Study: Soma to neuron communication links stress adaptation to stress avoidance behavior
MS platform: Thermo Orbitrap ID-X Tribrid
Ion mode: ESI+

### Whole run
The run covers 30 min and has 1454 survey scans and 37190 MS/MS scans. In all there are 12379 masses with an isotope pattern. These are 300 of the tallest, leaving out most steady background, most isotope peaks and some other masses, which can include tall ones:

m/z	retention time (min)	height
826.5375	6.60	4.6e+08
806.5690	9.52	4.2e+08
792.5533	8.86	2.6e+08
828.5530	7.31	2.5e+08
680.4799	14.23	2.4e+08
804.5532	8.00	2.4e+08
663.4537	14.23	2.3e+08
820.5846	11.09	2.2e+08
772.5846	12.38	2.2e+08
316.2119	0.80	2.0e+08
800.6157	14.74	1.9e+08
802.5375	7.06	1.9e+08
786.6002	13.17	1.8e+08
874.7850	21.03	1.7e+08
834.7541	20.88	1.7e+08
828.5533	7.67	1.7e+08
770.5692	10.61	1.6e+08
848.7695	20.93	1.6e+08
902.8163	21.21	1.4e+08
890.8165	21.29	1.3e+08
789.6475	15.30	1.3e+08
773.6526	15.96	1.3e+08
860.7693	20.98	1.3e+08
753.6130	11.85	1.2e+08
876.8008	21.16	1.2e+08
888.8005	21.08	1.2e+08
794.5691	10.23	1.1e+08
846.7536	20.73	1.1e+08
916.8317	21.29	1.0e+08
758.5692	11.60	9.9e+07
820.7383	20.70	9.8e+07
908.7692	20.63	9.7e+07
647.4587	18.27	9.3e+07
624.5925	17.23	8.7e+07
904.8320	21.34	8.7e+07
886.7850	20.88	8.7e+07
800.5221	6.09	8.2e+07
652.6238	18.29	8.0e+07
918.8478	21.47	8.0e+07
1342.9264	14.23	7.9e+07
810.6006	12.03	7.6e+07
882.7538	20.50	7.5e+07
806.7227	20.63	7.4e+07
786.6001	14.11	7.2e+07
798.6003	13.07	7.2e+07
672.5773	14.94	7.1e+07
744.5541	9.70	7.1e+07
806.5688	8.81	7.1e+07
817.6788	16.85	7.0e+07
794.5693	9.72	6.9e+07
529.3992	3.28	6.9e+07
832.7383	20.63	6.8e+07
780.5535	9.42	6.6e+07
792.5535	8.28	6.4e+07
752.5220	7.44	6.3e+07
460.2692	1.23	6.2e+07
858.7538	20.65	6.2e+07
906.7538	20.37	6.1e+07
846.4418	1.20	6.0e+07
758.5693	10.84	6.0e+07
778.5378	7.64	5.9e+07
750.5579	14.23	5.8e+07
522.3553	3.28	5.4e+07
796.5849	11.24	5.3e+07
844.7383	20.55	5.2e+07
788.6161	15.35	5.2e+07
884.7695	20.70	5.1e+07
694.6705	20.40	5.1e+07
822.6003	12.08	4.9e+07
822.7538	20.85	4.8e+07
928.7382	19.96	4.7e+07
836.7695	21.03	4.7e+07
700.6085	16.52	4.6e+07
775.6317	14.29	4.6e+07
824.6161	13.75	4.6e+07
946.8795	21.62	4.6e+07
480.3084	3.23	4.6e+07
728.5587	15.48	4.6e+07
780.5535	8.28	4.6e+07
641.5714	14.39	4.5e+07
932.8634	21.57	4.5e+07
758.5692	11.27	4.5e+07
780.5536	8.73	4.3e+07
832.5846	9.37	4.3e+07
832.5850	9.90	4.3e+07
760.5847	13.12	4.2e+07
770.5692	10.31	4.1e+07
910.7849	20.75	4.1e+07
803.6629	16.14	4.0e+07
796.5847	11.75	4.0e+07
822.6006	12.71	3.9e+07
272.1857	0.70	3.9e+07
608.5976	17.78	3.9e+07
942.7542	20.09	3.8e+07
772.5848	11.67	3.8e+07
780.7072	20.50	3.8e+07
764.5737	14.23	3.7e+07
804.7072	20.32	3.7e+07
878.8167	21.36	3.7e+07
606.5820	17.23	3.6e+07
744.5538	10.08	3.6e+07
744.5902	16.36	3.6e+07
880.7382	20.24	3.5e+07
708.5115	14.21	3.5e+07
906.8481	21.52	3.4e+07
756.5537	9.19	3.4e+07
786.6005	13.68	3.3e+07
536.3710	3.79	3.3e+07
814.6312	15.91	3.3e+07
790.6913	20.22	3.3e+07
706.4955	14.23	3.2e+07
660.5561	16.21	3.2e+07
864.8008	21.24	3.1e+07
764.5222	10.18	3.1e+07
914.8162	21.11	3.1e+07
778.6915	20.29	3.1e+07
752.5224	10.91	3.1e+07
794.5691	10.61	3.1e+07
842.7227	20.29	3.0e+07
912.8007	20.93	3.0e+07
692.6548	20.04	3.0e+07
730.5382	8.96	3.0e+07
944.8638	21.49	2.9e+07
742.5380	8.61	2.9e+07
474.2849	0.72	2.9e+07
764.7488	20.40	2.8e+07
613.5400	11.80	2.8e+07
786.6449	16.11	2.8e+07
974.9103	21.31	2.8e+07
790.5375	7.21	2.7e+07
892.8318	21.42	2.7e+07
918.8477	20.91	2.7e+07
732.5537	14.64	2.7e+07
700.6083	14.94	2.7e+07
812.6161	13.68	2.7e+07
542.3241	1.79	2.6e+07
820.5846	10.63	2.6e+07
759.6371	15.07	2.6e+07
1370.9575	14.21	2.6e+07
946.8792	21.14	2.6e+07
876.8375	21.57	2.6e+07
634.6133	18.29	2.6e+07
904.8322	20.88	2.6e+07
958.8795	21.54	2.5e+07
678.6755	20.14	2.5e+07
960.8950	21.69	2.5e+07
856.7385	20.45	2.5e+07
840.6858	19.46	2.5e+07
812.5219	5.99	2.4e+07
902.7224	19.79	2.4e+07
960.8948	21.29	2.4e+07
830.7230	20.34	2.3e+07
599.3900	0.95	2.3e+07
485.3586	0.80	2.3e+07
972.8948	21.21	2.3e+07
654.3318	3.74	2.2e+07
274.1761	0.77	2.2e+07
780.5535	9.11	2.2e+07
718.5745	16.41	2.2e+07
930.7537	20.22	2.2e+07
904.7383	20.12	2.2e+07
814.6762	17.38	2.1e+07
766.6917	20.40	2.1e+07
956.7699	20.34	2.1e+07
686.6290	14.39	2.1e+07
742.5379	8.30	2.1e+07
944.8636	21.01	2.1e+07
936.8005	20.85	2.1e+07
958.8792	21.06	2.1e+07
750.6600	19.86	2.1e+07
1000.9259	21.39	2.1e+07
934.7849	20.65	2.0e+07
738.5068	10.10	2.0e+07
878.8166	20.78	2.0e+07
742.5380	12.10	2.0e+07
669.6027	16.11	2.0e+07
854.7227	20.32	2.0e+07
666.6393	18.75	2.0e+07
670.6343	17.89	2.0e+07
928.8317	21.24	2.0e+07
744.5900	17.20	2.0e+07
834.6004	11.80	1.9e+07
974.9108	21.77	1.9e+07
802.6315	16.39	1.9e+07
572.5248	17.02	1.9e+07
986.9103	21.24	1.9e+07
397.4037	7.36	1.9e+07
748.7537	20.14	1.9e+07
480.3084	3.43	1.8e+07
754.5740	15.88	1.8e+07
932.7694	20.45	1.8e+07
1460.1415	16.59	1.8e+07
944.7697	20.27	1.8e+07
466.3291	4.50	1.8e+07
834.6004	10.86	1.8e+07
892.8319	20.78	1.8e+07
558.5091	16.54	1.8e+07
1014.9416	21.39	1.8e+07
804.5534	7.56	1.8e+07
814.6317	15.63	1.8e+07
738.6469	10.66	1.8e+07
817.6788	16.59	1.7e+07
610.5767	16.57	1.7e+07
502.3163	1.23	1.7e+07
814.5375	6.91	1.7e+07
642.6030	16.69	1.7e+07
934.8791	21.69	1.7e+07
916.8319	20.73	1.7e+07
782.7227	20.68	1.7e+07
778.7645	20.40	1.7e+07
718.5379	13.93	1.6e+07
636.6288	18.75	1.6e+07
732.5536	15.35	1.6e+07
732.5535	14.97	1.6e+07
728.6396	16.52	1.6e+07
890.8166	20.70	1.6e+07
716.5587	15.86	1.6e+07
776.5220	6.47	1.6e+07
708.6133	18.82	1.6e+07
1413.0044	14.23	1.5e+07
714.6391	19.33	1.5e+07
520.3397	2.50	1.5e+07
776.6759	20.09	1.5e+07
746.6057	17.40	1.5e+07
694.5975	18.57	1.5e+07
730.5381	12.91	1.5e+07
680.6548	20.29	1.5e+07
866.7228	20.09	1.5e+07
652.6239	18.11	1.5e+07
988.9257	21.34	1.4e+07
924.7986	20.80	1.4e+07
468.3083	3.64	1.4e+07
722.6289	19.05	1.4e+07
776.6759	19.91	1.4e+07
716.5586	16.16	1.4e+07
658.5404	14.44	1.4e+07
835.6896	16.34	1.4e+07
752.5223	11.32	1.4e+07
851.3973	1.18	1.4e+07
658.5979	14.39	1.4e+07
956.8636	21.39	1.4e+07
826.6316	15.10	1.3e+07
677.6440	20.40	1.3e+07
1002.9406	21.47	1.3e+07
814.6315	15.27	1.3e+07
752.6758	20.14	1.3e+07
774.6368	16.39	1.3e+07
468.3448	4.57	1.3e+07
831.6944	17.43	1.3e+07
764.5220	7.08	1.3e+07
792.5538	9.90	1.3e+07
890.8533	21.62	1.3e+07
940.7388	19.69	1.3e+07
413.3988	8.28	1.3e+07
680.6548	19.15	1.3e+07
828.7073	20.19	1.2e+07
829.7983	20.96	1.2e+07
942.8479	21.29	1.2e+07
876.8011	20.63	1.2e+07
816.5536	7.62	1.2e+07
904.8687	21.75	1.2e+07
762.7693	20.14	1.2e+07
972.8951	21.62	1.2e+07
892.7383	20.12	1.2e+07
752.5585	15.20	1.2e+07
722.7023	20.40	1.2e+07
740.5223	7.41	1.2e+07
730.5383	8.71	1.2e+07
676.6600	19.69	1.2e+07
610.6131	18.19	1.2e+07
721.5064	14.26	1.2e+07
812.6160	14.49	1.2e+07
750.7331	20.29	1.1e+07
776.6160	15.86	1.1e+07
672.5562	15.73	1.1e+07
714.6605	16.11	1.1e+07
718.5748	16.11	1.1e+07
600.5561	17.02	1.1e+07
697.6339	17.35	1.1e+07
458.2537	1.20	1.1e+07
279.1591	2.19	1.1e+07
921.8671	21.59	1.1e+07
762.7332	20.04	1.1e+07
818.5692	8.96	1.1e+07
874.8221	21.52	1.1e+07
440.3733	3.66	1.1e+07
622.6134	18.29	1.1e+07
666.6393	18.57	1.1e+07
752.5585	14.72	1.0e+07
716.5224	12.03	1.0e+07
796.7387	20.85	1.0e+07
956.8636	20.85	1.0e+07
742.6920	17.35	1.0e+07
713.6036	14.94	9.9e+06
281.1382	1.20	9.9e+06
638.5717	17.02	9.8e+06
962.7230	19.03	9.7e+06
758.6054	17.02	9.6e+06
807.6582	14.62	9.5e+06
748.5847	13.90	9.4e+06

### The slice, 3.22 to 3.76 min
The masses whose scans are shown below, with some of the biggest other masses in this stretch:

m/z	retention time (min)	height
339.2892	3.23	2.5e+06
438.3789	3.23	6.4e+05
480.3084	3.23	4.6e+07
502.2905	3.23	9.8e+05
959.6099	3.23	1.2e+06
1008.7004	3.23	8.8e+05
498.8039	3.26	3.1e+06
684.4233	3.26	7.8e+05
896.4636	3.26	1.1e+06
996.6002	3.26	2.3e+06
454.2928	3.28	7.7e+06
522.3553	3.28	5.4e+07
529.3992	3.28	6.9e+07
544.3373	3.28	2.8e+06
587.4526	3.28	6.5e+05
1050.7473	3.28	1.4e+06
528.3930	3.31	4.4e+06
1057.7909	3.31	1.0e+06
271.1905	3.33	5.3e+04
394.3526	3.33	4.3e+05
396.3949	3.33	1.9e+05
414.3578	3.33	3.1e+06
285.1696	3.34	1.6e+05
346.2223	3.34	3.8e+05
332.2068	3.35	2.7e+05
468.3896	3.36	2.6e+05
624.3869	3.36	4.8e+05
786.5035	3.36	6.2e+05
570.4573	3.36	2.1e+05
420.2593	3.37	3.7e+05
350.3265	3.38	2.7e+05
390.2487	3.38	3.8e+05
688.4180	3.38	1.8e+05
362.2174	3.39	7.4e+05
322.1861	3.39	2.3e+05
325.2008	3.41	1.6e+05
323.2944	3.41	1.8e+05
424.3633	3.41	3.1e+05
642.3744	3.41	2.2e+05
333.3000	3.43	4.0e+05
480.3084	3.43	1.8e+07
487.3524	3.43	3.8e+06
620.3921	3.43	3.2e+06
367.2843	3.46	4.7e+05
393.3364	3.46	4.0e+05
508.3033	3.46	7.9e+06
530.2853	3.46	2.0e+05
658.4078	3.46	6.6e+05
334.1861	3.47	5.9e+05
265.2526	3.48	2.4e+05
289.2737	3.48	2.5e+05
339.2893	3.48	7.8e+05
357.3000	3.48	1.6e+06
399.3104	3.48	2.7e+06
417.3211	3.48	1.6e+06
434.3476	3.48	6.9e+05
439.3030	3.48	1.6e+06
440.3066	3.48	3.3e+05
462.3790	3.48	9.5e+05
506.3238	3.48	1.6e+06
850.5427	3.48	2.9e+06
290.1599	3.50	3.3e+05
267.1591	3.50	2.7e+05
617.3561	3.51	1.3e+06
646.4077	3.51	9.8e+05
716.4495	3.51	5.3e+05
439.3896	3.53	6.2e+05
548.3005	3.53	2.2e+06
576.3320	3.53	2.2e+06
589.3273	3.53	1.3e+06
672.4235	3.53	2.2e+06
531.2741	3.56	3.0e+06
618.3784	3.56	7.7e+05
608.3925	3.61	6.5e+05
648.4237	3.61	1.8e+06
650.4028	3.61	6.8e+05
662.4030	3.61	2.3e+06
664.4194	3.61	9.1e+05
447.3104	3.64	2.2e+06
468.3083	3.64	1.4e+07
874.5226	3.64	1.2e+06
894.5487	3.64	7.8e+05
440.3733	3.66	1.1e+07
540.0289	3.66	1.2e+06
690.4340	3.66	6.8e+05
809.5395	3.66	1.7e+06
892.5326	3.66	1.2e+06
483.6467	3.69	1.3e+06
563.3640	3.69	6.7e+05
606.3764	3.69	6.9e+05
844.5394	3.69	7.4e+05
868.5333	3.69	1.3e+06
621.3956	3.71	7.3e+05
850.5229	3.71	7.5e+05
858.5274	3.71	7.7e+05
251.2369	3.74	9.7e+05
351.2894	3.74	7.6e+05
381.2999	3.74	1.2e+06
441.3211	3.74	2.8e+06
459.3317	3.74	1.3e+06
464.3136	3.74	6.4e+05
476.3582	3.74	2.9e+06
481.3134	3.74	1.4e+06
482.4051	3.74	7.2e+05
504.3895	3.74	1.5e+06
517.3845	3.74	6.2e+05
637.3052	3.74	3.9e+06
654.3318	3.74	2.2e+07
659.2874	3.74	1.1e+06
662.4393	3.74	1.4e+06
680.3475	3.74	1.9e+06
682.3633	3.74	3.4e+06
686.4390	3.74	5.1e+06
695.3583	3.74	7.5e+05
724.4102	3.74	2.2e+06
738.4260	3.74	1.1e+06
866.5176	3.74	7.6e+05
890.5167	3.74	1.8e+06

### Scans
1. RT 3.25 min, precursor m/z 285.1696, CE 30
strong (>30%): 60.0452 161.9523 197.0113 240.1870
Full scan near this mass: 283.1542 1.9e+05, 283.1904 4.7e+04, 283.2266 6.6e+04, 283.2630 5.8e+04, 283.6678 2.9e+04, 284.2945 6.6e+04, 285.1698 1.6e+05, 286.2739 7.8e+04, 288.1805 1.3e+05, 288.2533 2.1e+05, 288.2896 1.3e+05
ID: Best ion formula, uncertain: C15H25O5+. This scan alone may not settle the call. Much of the strong signal is not assigned to this ion.

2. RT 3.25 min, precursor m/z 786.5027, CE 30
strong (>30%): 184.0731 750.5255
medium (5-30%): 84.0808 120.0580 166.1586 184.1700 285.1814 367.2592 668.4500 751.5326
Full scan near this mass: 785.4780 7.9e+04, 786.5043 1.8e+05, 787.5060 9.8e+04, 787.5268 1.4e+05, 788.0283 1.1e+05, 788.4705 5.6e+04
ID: Neutral losses: HCl to 750.5255. Low-mass fragments fit 166.1586 C11H20N+, 84.0808 C5H10N+.

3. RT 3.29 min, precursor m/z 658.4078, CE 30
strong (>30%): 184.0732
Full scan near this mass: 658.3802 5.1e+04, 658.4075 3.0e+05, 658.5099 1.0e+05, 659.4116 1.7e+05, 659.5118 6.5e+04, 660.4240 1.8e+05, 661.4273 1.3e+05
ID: A weak lead: PS O-28:4, C34H60NO9P, [M+H]+.
Fragment ions:
- 184.0732: C5H15NO4P+

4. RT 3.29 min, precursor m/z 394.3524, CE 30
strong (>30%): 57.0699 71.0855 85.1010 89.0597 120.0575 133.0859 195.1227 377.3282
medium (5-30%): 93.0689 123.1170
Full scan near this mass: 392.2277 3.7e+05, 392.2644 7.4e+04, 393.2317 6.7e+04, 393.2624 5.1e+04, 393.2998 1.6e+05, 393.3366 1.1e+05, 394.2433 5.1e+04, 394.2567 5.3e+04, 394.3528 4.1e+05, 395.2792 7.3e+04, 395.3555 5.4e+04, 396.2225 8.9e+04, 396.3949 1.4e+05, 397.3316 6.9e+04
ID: C21H48NO5+; most likely C21H44O5 as [M+NH4]+. No structure assigned. Likely class: Organooxygen compounds.
Fragment ions:
- 57.0699: C4H9+
- 71.0855: C5H11+
- 85.1010: C6H13+
- 93.0689: C7H9+
- 123.1170: C9H15+
- 195.1227: C8H19O5+

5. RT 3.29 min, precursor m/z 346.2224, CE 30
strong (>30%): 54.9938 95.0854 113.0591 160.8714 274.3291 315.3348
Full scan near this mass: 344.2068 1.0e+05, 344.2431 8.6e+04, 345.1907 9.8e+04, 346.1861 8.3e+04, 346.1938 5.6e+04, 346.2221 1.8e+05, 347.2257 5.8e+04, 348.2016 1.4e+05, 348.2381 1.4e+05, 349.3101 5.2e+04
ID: The ion is C17H32NO6+. This scan alone may not settle the call. Much of the strong signal is not assigned to this ion.

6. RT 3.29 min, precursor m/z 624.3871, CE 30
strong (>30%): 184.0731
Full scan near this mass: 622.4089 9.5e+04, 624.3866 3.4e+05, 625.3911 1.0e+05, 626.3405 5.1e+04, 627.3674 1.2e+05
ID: Probably PC 22:1;O2, C30H59NO10P, as [M]+.
Fragment ions:
- 184.0731: C5H15NO4P+

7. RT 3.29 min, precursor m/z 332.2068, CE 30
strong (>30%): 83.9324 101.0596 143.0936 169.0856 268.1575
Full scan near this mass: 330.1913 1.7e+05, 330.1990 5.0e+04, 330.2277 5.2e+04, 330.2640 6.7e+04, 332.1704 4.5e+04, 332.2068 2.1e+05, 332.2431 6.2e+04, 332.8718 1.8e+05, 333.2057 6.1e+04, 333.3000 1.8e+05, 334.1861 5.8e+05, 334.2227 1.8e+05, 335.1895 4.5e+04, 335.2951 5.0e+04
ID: Best ion formula, uncertain: C16H30NO6+. This scan alone may not settle the call. The spectrum may be mixed.
Fragment ions:
- 101.0596: C5H9O2+
- 169.0856: C9H13O3+

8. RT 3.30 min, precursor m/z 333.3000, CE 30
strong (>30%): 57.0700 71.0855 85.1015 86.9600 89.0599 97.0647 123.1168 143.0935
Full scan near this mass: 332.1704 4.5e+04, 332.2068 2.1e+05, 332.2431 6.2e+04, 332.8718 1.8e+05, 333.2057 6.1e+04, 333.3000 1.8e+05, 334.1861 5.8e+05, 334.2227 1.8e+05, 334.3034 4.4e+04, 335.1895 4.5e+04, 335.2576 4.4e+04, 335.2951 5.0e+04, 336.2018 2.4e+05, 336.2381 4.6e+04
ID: C19H41O4+; most likely C19H40O4 as [M+H]+. No structure assigned. The spectrum may be mixed.
Possible structures for C19H40O4 [M+H]+ (probability):
- 2-[2-(2-tridecoxyethoxy)ethoxy]ethanol, CCCCCCCCCCCCCOCCOCCOCCO: 48%
- none of these: 52%
Fragment ions:
- 57.0700: C4H9+
- 71.0855: C5H11+
- 85.1015: C6H13+
- 97.0647: C6H9O+
- 123.1168: C9H15+

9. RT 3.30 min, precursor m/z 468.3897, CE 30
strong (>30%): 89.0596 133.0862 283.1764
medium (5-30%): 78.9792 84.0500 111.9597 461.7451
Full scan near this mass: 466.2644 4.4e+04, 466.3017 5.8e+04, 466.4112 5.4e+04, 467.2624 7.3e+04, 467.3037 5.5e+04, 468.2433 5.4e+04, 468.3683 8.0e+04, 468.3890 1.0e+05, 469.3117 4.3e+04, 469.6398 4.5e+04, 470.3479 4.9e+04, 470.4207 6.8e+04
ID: C24H54NO7+; most likely C24H50O7 as [M+NH4]+. No structure assigned. This scan alone may not settle the call. The spectrum may be mixed.
Possible structures for C24H50O7 [M+NH4]+ (probability):
- Hexaethylene glycol monododecyl ether, CCCCCCCCCCCCOCCOCCOCCOCCOCCOCCO: 42%
- none of these: 58%

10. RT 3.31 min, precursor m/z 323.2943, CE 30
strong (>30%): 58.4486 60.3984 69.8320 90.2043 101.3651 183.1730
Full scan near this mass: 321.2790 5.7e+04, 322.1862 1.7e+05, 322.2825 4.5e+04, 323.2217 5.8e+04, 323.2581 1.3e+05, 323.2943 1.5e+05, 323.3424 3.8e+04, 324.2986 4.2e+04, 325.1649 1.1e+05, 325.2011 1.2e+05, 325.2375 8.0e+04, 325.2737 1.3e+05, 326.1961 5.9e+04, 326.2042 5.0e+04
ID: Best ion formula, uncertain: C21H39O2+. This scan alone may not settle the call. Much of the strong signal is not assigned to this ion. The spectrum may be mixed.

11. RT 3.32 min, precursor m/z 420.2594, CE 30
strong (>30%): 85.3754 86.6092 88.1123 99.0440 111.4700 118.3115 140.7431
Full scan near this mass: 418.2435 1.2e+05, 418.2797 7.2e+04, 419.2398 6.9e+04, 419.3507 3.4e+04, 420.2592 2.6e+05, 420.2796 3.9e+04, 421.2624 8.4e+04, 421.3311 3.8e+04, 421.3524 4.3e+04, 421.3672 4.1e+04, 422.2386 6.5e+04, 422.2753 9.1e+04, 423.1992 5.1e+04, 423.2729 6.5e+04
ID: Best ion formula, uncertain: C20H38NO8+. This scan alone may not settle the call. Much of the strong signal is not assigned to this ion.

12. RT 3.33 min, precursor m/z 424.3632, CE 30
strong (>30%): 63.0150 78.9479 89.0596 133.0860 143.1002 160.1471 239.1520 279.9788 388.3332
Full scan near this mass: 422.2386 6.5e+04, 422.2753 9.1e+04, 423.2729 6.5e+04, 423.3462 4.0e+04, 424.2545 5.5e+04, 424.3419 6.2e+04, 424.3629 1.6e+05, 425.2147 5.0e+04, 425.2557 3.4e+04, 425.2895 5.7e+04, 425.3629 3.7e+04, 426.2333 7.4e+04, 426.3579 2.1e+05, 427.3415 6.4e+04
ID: Likely Laureth-5, CCCCCCCCCCCCOCCOCCOCCOCCOCCO or a close isomer (C22H46O6, [M+NH4]+). Much of the strong signal is not assigned to this ion.

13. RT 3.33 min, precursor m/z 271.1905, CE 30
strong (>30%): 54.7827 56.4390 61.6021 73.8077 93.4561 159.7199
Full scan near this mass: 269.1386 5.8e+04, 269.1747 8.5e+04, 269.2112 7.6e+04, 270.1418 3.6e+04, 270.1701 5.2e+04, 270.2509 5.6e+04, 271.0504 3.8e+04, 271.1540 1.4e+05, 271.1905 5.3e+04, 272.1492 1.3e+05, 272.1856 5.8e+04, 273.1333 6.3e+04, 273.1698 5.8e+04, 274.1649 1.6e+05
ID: Best ion formula, uncertain: C15H27O4+. Another ion of the same compound would help confirm this. Much of the strong signal is not assigned to this ion. The spectrum may be mixed.

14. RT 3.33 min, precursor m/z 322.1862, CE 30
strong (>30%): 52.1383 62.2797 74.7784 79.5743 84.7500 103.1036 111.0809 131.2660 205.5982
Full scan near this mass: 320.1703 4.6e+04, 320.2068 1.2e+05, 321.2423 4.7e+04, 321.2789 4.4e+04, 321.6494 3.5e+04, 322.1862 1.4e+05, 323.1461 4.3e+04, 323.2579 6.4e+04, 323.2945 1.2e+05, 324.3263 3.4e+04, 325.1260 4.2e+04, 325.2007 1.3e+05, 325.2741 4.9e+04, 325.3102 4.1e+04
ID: The ion is C14H28NO7+. This scan alone may not settle the call. Much of the strong signal is not assigned to this ion.

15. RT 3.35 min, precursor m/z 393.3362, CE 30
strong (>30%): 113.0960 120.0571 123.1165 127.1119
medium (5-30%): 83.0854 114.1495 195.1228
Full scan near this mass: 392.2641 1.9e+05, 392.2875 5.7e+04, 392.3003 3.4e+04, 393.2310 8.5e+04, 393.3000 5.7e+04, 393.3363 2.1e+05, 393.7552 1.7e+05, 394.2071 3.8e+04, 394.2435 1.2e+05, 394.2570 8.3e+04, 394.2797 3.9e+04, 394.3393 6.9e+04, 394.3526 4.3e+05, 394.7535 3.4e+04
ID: Best ion formula, uncertain: C25H45O3+. The spectrum may be mixed.
Fragment ions:
- 83.0854: C6H11+
- 113.0960: C7H13O+
- 120.0571: C8H8O+•
- 123.1165: C9H15+
- 127.1119: C8H15O+

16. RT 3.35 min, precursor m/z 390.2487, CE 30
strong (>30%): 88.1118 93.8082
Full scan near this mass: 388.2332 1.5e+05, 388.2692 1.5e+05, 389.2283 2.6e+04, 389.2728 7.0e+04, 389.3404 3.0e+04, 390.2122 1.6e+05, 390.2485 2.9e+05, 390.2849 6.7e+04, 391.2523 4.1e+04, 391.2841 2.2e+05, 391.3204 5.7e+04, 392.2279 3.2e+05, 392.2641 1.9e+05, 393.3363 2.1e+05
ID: Best ion formula, uncertain: C19H36NO7+. This scan alone may not settle the call.
Fragment ions:
- 88.1118: C5H14N+

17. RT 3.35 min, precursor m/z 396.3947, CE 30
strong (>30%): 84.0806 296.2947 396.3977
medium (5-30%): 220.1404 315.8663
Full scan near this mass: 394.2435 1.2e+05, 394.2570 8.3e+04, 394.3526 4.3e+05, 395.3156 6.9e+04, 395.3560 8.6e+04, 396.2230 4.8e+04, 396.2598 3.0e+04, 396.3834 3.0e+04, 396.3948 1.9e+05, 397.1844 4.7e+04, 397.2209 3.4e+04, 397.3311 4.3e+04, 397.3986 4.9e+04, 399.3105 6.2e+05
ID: Best ion formula, uncertain: C24H50N3O+.
Fragment ions:
- 84.0806: C5H10N+
- 296.2947: C19H38NO+
- 396.3977: precursor

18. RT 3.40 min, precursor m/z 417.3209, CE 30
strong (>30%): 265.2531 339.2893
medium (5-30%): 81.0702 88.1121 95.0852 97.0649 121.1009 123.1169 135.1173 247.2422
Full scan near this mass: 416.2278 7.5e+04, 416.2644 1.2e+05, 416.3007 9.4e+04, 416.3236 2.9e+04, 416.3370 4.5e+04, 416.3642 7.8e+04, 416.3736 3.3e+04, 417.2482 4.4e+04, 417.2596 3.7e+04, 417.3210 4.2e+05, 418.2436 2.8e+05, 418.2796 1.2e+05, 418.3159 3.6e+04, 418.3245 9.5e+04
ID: C23H45O6+; most likely C23H44O6 as [M+H]+. No structure assigned.
Fragment ions:
- 81.0702: C6H9+
- 95.0852: C7H11+
- 97.0649: C6H9O+
- 121.1009: C9H13+
- 123.1169: C9H15+
- 135.1173: C10H15+
- 265.2531: C18H33O+
- 339.2893: C21H39O3+

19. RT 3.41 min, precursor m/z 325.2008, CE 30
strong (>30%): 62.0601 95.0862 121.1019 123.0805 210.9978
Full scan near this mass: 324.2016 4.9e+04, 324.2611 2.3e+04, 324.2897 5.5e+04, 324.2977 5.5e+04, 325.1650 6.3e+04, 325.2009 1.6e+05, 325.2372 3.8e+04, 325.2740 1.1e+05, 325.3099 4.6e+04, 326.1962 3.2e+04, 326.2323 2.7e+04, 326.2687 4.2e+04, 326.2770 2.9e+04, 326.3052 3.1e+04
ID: The ion is C18H29O5+. This scan alone may not settle the call. The spectrum may be mixed.
Fragment ions:
- 95.0862: C7H11+
- 121.1019: C9H13+
- 123.0805: C8H11O+

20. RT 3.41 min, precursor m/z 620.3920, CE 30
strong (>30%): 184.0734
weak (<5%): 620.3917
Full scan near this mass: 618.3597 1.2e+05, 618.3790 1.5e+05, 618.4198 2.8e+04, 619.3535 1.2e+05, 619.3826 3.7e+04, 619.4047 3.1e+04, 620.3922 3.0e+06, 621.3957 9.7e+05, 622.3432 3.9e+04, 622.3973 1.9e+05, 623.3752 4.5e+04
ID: Best ion formula, uncertain: C31H59NO9P+.
Fragment ions:
- 184.0734: C5H15NO4P+
- 620.3917: precursor

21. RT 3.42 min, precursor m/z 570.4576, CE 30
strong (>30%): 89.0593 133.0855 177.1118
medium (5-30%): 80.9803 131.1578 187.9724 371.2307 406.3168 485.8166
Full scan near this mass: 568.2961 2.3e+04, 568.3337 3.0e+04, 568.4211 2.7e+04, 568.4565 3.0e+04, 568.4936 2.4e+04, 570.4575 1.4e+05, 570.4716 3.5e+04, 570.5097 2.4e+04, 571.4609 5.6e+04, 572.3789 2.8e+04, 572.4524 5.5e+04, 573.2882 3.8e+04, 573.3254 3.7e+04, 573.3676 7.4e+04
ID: C29H64NO9+; most likely C29H60O9 as [M+NH4]+. No structure assigned. Likely class: Organooxygen compounds.
Possible structures for C29H60O9 [M+NH4]+ (probability):
- CCCCCCCCCCCC(C)OCCOCCOCCOCCOCCOCCOCCOCCO: 26%
- CCCCCCCCCCCCCOCCOCCOCCOCCOCCOCCOCCOCCO: 14%
- CCCCCCCCCCC(CC)OCCOCCOCCOCCOCCOCCOCCOCCO (in silico): 4%
- CCCCCCC(CCCCCC)OCCOCCOCCOCCOCCOCCOCCOCCO (in silico): 3%
- none of these: 53%
Fragment ions:
- 89.0593: C4H9O2+
- 133.0855: C6H13O3+
- 177.1118: C8H17O4+

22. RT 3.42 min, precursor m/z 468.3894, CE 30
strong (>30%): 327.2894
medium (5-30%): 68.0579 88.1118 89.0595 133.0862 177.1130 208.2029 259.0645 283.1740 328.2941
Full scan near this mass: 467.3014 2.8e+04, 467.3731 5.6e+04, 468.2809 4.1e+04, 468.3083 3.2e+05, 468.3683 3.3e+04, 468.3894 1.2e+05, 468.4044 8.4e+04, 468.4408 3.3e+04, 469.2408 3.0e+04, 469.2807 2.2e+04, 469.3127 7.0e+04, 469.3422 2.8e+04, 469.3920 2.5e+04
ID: Best ion formula, uncertain: C24H54NO7+. This scan alone may not settle the call. Much of the strong signal is not assigned to this ion. The spectrum may be mixed.

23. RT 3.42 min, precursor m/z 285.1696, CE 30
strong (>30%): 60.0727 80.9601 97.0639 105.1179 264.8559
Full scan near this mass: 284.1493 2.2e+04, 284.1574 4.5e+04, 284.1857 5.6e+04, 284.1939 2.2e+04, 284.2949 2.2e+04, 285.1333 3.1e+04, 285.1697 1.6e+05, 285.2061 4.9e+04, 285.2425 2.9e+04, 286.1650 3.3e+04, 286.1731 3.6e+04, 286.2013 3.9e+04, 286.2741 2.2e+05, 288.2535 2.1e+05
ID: Best ion formula, uncertain: C15H25O5+. This scan alone may not settle the call. Much of the strong signal is not assigned to this ion.

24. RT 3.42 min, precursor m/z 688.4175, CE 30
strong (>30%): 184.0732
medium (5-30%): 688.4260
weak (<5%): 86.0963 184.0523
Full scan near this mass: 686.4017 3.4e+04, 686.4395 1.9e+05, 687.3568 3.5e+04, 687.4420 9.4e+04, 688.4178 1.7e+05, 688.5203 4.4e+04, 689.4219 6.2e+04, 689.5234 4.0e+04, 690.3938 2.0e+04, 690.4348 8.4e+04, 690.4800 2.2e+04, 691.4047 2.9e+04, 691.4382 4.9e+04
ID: C35H63NO10P+; most likely C35H62NO10P as [M+H]+. No structure assigned.
Fragment ions:
- 86.0963: C5H12N+
- 184.0732: C5H15NO4P+

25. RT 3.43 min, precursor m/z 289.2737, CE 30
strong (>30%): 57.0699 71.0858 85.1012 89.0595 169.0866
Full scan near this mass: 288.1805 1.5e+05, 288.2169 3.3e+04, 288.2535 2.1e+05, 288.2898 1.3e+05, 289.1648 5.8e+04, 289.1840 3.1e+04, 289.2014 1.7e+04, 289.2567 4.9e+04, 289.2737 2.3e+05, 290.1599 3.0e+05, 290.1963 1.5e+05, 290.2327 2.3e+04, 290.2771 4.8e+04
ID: C17H37O3+; most likely C17H36O3 as [M+H]+. No structure assigned.
Possible structures for C17H36O3 [M+H]+ (probability):
- 2-(2-tridecoxyethoxy)ethanol, CCCCCCCCCCCCCOCCOCCO: 36%
- none of these: 64%
Fragment ions:
- 57.0699: C4H9+
- 71.0858: C5H11+
- 85.1012: C6H13+

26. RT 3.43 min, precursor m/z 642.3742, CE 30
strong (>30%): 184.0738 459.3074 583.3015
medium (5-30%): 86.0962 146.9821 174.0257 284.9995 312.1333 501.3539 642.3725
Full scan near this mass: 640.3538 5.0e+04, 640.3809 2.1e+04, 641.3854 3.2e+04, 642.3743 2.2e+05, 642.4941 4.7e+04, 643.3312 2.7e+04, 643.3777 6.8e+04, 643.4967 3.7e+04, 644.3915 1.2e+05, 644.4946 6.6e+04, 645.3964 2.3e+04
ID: Best ion formula, uncertain: C31H58NNaO9P+.
Fragment ions:
- 86.0962: C5H12N+
- 146.9821: C2H5NaO4P+
- 312.1333: C13H24NNaO4P+
- 501.3539: C29H50NaO5+
- 642.3725: precursor

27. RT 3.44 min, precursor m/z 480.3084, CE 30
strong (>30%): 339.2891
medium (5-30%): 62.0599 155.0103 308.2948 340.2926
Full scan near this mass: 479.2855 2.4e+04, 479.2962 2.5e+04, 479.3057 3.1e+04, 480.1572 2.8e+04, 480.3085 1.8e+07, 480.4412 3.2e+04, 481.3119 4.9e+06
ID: LPE 18:1, C23H46NO7P, [M+H]+; lysophosphatidylethanolamine by its class-specific fragments.
Fragment ions:
- 62.0599: C2H8NO+
- 155.0103: C3H8O5P+
- 308.2948: C20H38NO+
- 339.2891: C21H39O3+

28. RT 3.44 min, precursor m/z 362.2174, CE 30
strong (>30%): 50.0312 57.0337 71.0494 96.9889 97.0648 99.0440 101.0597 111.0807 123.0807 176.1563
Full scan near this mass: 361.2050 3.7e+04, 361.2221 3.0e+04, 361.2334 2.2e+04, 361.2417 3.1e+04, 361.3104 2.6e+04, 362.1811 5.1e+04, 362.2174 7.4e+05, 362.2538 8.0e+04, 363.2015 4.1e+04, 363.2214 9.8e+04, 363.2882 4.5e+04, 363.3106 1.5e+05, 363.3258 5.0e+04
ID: C17H32NO7+; most likely C17H28O7 as [M+NH4]+. No structure assigned. This scan alone may not settle the call.
Fragment ions:
- 57.0337: C3H5O+
- 71.0494: C4H7O+
- 97.0648: C6H9O+
- 99.0440: C5H7O2+
- 101.0597: C5H9O2+
- 111.0807: C7H11O+
- 123.0807: C8H11O+
- 176.1563: C13H20+•

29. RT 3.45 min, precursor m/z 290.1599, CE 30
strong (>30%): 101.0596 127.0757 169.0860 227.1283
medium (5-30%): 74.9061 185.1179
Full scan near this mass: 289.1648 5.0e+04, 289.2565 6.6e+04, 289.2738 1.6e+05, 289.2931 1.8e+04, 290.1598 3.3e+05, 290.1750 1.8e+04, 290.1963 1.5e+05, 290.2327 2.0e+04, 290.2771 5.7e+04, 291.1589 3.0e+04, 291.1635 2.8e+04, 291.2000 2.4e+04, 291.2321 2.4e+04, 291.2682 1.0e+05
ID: C13H24NO6+; most likely C13H20O6 as [M+NH4]+. No structure assigned.
Fragment ions:
- 101.0596: C5H9O2+
- 127.0757: C7H11O2+
- 169.0860: C9H13O3+
- 185.1179: C10H17O3+
- 227.1283: C12H19O4+

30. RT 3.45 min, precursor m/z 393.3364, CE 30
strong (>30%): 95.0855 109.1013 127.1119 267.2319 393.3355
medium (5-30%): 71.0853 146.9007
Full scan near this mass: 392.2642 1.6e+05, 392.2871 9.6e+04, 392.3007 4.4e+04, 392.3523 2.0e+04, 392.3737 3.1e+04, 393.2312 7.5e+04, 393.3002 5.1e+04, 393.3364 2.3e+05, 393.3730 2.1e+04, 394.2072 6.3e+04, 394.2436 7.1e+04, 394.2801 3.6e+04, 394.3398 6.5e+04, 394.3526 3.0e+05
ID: Best ion formula, uncertain: C25H45O3+.
Fragment ions:
- 71.0853: C5H11+
- 95.0855: C7H11+
- 109.1013: C8H13+
- 127.1119: C8H15O+
- 267.2319: C17H31O2+
- 393.3355: precursor

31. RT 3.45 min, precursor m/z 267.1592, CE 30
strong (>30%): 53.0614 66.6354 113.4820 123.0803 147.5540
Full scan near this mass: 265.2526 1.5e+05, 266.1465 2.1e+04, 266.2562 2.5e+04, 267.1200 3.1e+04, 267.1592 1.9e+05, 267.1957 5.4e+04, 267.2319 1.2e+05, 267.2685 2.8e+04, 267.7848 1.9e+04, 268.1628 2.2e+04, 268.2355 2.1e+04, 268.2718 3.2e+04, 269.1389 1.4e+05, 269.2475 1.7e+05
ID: The ion is C15H23O4+. This scan alone may not settle the call. Much of the strong signal is not assigned to this ion. The spectrum may be mixed.

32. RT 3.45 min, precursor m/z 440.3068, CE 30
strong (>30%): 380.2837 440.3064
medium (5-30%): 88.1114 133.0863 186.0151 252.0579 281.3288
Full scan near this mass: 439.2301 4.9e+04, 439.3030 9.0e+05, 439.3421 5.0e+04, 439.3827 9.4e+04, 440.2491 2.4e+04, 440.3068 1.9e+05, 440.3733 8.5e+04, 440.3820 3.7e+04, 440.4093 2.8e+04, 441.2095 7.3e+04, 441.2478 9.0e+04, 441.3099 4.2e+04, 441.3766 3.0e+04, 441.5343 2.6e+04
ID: The ion is C23H44NaO6+. What was isolated is the M+1 isotope of that ion. The spectrum may be mixed.

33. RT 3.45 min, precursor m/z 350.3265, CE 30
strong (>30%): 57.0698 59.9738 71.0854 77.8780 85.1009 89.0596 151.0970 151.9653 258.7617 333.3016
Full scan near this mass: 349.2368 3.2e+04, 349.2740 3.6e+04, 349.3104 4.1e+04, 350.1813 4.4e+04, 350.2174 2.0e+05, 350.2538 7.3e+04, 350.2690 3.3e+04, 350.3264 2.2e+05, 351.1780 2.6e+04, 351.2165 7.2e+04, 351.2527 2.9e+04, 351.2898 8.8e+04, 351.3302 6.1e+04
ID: Elutes with scan 8, and the two masses fit one molecule, C19H40O4, as [M+H]+ there and [M+NH4]+ here. [M+NH4]+ of C19H40O4; a weak lead is 2-[2-(2-tridecoxyethoxy)ethoxy]ethanol, CCCCCCCCCCCCCOCCOCCOCCO or something close to it. The spectrum may be mixed.
Fragment ions:
- 57.0698: C4H9+
- 71.0854: C5H11+
- 85.1009: C6H13+
- 151.0970: C6H15O4+

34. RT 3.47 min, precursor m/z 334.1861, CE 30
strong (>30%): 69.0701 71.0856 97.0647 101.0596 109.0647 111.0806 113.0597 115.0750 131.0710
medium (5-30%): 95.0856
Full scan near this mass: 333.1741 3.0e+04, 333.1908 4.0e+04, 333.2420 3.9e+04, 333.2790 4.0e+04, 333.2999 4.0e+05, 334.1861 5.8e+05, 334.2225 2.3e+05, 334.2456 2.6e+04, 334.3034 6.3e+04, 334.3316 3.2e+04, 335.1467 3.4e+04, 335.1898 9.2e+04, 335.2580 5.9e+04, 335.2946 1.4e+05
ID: The ion is C15H28NO7+.
Fragment ions:
- 69.0701: C5H9+
- 71.0856: C5H11+
- 95.0856: C7H11+
- 97.0647: C6H9O+
- 101.0596: C5H9O2+
- 109.0647: C7H9O+
- 111.0806: C7H11O+
- 113.0597: C6H9O2+
- 115.0750: C6H11O2+
- 131.0710: C6H11O3+

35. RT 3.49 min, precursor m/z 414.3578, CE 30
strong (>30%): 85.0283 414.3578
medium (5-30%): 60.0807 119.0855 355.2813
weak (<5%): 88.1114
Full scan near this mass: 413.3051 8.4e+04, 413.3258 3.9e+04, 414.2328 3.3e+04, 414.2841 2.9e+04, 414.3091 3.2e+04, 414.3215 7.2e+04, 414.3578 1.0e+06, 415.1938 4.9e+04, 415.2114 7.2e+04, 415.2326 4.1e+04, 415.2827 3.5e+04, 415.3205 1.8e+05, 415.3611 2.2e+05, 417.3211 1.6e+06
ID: The ion is C24H48NO4+.
Fragment ions:
- 60.0807: C3H10N+
- 85.0283: C4H5O2+
- 88.1114: C5H14N+
- 119.0855: C9H11+
- 414.3578: precursor

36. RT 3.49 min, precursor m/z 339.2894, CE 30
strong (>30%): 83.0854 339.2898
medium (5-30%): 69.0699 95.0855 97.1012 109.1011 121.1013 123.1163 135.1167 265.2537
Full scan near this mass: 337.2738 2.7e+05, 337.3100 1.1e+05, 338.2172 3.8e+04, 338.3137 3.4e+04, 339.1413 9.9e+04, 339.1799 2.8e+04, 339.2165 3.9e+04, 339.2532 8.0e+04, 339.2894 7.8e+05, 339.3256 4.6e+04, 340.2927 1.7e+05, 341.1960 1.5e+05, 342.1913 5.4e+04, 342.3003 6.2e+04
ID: The ion is C21H39O3+. Possibly formed in the source.
Fragment ions:
- 69.0699: C5H9+
- 83.0854: C6H11+
- 95.0855: C7H11+
- 97.1012: C7H13+
- 109.1011: C8H13+
- 121.1013: C9H13+
- 123.1163: C9H15+
- 135.1167: C10H15+
- 339.2898: precursor

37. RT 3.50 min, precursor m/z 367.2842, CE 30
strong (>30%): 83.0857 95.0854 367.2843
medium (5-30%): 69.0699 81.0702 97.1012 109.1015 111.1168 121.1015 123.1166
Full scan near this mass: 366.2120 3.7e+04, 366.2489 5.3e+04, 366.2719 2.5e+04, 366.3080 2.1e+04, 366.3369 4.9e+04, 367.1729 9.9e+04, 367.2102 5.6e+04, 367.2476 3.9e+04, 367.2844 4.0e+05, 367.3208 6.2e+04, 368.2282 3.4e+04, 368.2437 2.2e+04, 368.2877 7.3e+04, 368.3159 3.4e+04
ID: The ion is C22H39O4+.
Fragment ions:
- 69.0699: C5H9+
- 81.0702: C6H9+
- 83.0857: C6H11+
- 95.0854: C7H11+
- 97.1012: C7H13+
- 109.1015: C8H13+
- 111.1168: C8H15+
- 121.1015: C9H13+
- 123.1166: C9H15+
- 367.2843: precursor

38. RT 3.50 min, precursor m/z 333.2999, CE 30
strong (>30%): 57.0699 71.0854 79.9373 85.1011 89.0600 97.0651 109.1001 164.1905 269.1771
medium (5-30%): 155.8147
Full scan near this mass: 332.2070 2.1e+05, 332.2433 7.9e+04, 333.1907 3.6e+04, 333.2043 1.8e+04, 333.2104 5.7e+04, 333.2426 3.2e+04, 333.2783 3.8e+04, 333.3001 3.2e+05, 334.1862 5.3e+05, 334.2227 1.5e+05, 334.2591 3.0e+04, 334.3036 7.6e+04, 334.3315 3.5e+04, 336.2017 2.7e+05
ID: Appears at about the same time as scan 33, and together they fit one molecule, C19H40O4, as [M+NH4]+ there and [M+H]+ here. That would make the ion C19H41O4+.
Possible structures for C19H40O4 [M+H]+ (probability):
- 2-[2-(2-tridecoxyethoxy)ethoxy]ethanol, CCCCCCCCCCCCCOCCOCCOCCO: 45%
- none of these: 55%
Fragment ions:
- 57.0699: C4H9+
- 71.0854: C5H11+
- 85.1011: C6H13+
- 97.0651: C6H9O+
- 109.1001: C8H13+

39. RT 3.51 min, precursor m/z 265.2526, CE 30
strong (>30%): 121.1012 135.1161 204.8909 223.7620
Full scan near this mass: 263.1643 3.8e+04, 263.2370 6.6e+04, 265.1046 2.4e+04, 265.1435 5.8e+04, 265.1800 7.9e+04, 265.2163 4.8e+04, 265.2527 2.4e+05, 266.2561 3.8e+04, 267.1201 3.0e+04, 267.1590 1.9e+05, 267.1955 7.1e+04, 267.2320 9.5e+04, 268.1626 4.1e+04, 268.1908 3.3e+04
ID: The ion is C18H33O+.
Possible structures for C18H32O [M+H]+ (probability):
- CC1C(C)(C)C2CCC3CC(C)(C)OC3C2C1(C)C: 21%
- CC(C)CCCC(C)C1CC=C2C(O)CCCC21C: 18%
- CCCOCC(C)CCCC1(C)C2CC=C(C)C1C2: 3%
- none of these: 58%
Fragment ions:
- 121.1012: C9H13+
- 135.1161: C10H15+

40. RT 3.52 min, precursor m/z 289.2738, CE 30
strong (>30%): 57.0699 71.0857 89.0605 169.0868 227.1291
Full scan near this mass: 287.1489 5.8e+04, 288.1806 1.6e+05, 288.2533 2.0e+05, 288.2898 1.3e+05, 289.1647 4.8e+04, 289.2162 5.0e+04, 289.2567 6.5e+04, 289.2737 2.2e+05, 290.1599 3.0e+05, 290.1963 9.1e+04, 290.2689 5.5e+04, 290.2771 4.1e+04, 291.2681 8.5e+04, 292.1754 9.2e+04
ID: The ion is C17H37O3+.
Fragment ions:
- 57.0699: C4H9+
- 71.0857: C5H11+

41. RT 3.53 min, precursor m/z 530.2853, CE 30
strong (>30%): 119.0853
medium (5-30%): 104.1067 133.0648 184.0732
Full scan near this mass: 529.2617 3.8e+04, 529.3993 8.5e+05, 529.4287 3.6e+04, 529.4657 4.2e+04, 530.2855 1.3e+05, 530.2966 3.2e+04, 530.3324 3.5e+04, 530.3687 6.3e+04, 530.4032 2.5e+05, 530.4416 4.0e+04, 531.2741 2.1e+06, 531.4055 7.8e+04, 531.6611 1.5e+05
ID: [M+Na]+ of PE 19:1, C24H46NO8P. Another ion of the same compound would help confirm this.
Fragment ions:
- 104.1067: C5H14NO+
- 119.0853: C9H11+
- 133.0648: C9H9O+

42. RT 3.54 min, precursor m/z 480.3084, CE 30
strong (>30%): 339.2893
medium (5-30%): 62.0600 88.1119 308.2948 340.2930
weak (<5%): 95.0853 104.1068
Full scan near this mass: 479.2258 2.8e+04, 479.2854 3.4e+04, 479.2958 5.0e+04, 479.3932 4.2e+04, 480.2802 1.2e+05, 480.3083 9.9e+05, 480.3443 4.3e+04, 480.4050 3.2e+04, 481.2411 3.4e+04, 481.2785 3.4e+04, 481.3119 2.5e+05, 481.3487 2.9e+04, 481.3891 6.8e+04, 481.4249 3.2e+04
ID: Lipid: LPE 18:1 (C23H46NO7P, [M+H]+). The chain is known only by its carbons and double bonds.
Fragment ions:
- 62.0600: C2H8NO+
- 88.1119: C5H14N+
- 95.0853: C7H11+
- 308.2948: C20H38NO+
- 339.2893: C21H39O3+

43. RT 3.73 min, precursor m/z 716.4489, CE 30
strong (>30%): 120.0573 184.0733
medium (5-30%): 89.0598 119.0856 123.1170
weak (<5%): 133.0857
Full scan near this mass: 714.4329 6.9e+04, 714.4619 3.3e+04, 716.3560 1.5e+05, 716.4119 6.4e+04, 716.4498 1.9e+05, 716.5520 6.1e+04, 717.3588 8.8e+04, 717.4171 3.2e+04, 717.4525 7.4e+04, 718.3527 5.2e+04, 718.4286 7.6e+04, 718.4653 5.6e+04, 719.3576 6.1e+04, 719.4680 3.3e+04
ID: Low-mass fragments fit 123.1170 C9H15+, 119.0856 C9H11+, 89.0598 C4H9O2+. The spectrum may be mixed.

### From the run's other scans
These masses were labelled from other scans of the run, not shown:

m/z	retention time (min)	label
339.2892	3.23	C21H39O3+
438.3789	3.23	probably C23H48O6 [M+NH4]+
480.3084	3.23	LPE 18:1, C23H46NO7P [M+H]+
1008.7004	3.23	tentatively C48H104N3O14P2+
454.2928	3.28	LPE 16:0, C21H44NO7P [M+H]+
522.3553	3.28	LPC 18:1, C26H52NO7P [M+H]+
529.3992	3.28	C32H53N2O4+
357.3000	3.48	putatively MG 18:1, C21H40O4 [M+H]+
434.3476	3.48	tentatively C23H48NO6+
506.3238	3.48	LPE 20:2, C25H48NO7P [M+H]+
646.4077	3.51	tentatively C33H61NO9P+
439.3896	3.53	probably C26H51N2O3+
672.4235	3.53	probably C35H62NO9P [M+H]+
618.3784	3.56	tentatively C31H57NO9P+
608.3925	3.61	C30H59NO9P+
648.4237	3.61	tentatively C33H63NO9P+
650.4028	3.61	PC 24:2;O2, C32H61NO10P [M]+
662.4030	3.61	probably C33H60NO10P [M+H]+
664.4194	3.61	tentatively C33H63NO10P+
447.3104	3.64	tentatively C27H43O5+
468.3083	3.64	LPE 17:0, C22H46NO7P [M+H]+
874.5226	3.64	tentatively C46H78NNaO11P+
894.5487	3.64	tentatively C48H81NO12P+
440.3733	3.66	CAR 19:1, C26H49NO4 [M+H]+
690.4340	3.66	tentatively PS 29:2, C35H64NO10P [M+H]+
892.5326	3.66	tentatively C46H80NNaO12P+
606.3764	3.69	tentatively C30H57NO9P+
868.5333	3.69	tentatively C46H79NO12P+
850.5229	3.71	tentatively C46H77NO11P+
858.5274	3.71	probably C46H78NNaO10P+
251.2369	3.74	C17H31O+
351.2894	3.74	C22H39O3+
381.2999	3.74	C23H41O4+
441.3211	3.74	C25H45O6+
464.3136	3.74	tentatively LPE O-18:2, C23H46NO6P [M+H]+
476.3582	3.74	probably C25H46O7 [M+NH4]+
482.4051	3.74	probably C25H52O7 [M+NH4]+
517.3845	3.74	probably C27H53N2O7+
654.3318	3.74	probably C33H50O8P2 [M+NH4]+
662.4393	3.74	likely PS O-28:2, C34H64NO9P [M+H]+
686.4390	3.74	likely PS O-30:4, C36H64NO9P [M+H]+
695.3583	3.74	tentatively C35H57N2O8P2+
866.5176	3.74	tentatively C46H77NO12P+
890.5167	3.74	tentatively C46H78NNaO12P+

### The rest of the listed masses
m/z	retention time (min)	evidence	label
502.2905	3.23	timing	probably [M+Na]+ of the molecule that gives 480.3084 (LPE 18:1)
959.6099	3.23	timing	probably [2M+H]+ of the molecule that gives 480.3084 (LPE 18:1)
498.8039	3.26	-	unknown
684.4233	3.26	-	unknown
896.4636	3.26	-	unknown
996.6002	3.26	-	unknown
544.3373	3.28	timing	probably [M+Na]+ of the molecule that gives 522.3553 (LPC 18:1)
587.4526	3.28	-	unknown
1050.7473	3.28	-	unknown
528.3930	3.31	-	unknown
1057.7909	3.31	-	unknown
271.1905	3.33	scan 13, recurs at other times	tentatively C15H27O4+ (the spectrum may be mixed) (perhaps background, or a peak's tail)
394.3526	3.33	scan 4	probably C21H44O5 [M+NH4]+
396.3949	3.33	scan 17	tentatively C24H50N3O+
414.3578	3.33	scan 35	C24H48NO4+
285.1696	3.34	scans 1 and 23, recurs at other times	tentatively C15H25O5+ (the spectrum may be mixed) (perhaps background, or a peak's tail)
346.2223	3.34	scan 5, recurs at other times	probably C17H32NO6+ (the spectrum may be mixed) (perhaps background, or a peak's tail)
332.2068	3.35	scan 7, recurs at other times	tentatively C16H30NO6+ (the spectrum may be mixed) (perhaps background, or a peak's tail)
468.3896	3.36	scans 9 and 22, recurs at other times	probably C24H50O7 [M+NH4]+ (the spectrum may be mixed) (perhaps background, or a peak's tail)
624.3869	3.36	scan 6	likely PC 22:1;O2, C30H59NO10P [M]+
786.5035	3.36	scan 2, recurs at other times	unknown (perhaps background, or a peak's tail)
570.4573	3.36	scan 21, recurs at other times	probably C29H60O9 [M+NH4]+ (perhaps background, or a peak's tail)
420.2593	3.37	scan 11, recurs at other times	tentatively C20H38NO8+ (the spectrum may be mixed) (perhaps background, or a peak's tail)
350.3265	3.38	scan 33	tentatively 2-[2-(2-tridecoxyethoxy)ethoxy]ethanol or an isomer, C19H40O4 [M+NH4]+ (the spectrum may be mixed), usually a lab contaminant
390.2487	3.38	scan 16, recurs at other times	tentatively C19H36NO7+ (perhaps background, or a peak's tail)
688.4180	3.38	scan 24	probably C35H62NO10P [M+H]+
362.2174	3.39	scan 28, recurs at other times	probably C17H28O7 [M+NH4]+ (perhaps background, or a peak's tail)
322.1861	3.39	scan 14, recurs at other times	probably C14H28NO7+ (the spectrum may be mixed) (perhaps background, or a peak's tail)
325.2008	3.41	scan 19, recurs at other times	probably C18H29O5+ (the spectrum may be mixed) (perhaps background, or a peak's tail)
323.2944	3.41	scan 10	tentatively C21H39O2+ (the spectrum may be mixed)
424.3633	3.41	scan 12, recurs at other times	likely Laureth-5 or an isomer, C22H46O6 [M+NH4]+ (the spectrum may be mixed), usually a lab contaminant (perhaps background, or a peak's tail)
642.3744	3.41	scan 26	tentatively C31H58NNaO9P+
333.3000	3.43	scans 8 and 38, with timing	probably [M+H]+ of the molecule that gives 350.3265 (tentatively 2-[2-(2-tridecoxyethoxy)ethoxy]ethanol or an isomer), usually a lab contaminant
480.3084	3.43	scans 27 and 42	LPE 18:1, C23H46NO7P [M+H]+
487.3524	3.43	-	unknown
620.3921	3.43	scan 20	tentatively C31H59NO9P+
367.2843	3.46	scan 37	C22H39O4+
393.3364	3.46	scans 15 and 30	tentatively C25H45O3+ (the spectrum may be mixed)
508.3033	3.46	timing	probably [M+H]+ of the molecule that gives 530.2853 (likely PE 19:1)
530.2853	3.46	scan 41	likely PE 19:1, C24H46NO8P [M+Na]+
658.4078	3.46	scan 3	tentatively PS O-28:4, C34H60NO9P [M+H]+
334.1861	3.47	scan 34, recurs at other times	C15H28NO7+ (perhaps background, or a peak's tail)
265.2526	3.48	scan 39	C18H33O+
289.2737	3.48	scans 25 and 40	probably C17H36O3 [M+H]+
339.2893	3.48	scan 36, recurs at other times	C21H39O3+ (perhaps background, or a peak's tail)
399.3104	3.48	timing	probably [M+H-H2O]+ of the molecule that gives 417.3211 (C23H44O6)
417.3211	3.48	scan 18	probably C23H44O6 [M+H]+
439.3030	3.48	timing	probably [M+Na]+ of the molecule that gives 417.3211 (C23H44O6)
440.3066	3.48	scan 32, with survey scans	probably an isotope peak of 439.3030
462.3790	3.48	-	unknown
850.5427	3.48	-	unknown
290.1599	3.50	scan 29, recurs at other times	probably C13H20O6 [M+NH4]+ (perhaps background, or a peak's tail)
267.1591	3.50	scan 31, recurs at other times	probably C15H23O4+ (the spectrum may be mixed) (perhaps background, or a peak's tail)
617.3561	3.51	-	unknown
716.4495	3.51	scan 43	unknown
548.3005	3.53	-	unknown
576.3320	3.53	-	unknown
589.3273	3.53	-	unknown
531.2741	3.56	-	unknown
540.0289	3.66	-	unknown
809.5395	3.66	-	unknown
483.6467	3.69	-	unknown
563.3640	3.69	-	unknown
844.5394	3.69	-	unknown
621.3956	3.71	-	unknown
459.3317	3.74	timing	probably [M+H]+ of the molecule that gives 476.3582 (C25H46O7)
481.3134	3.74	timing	probably [M+Na]+ of the molecule that gives 476.3582 (C25H46O7)
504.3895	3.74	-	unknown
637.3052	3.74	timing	probably [M+H]+ of the molecule that gives 654.3318 (C33H50O8P2)
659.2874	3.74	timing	probably [M+Na]+ of the molecule that gives 654.3318 (C33H50O8P2)
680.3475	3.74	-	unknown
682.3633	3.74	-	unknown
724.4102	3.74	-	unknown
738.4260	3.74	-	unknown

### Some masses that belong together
- At 3.23 min, 3 masses probably come from one molecule, LPE 18:1 (C23H46NO7P): 480.3084 [M+H]+, 502.2905 [M+Na]+ and 959.6099 [2M+H]+.
- At 3.28 min, 2 masses probably come from one molecule, LPC 18:1 (C26H52NO7P): 522.3553 [M+H]+ and 544.3373 [M+Na]+.
- At 3.38 min, 2 masses probably come from one molecule, tentatively 2-[2-(2-tridecoxyethoxy)ethoxy]ethanol or an isomer (C19H40O4), usually a lab contaminant: 350.3265 [M+NH4]+ and 333.3000 [M+H]+.
- At 3.46 min, 2 masses probably come from one molecule, likely PE 19:1 (C24H46NO8P): 530.2853 [M+Na]+ and 508.3033 [M+H]+.
- At 3.48 min, 3 masses probably come from one molecule, C23H44O6: 417.3211 [M+H]+, 439.3030 [M+Na]+ and 399.3104 [M+H-H2O]+.
- At 3.74 min, 3 masses probably come from one molecule, C33H50O8P2: 654.3318 [M+NH4]+, 637.3052 [M+H]+ and 659.2874 [M+Na]+.
- At 3.74 min, 3 masses probably come from one molecule, C25H46O7: 476.3582 [M+NH4]+, 459.3317 [M+H]+ and 481.3134 [M+Na]+.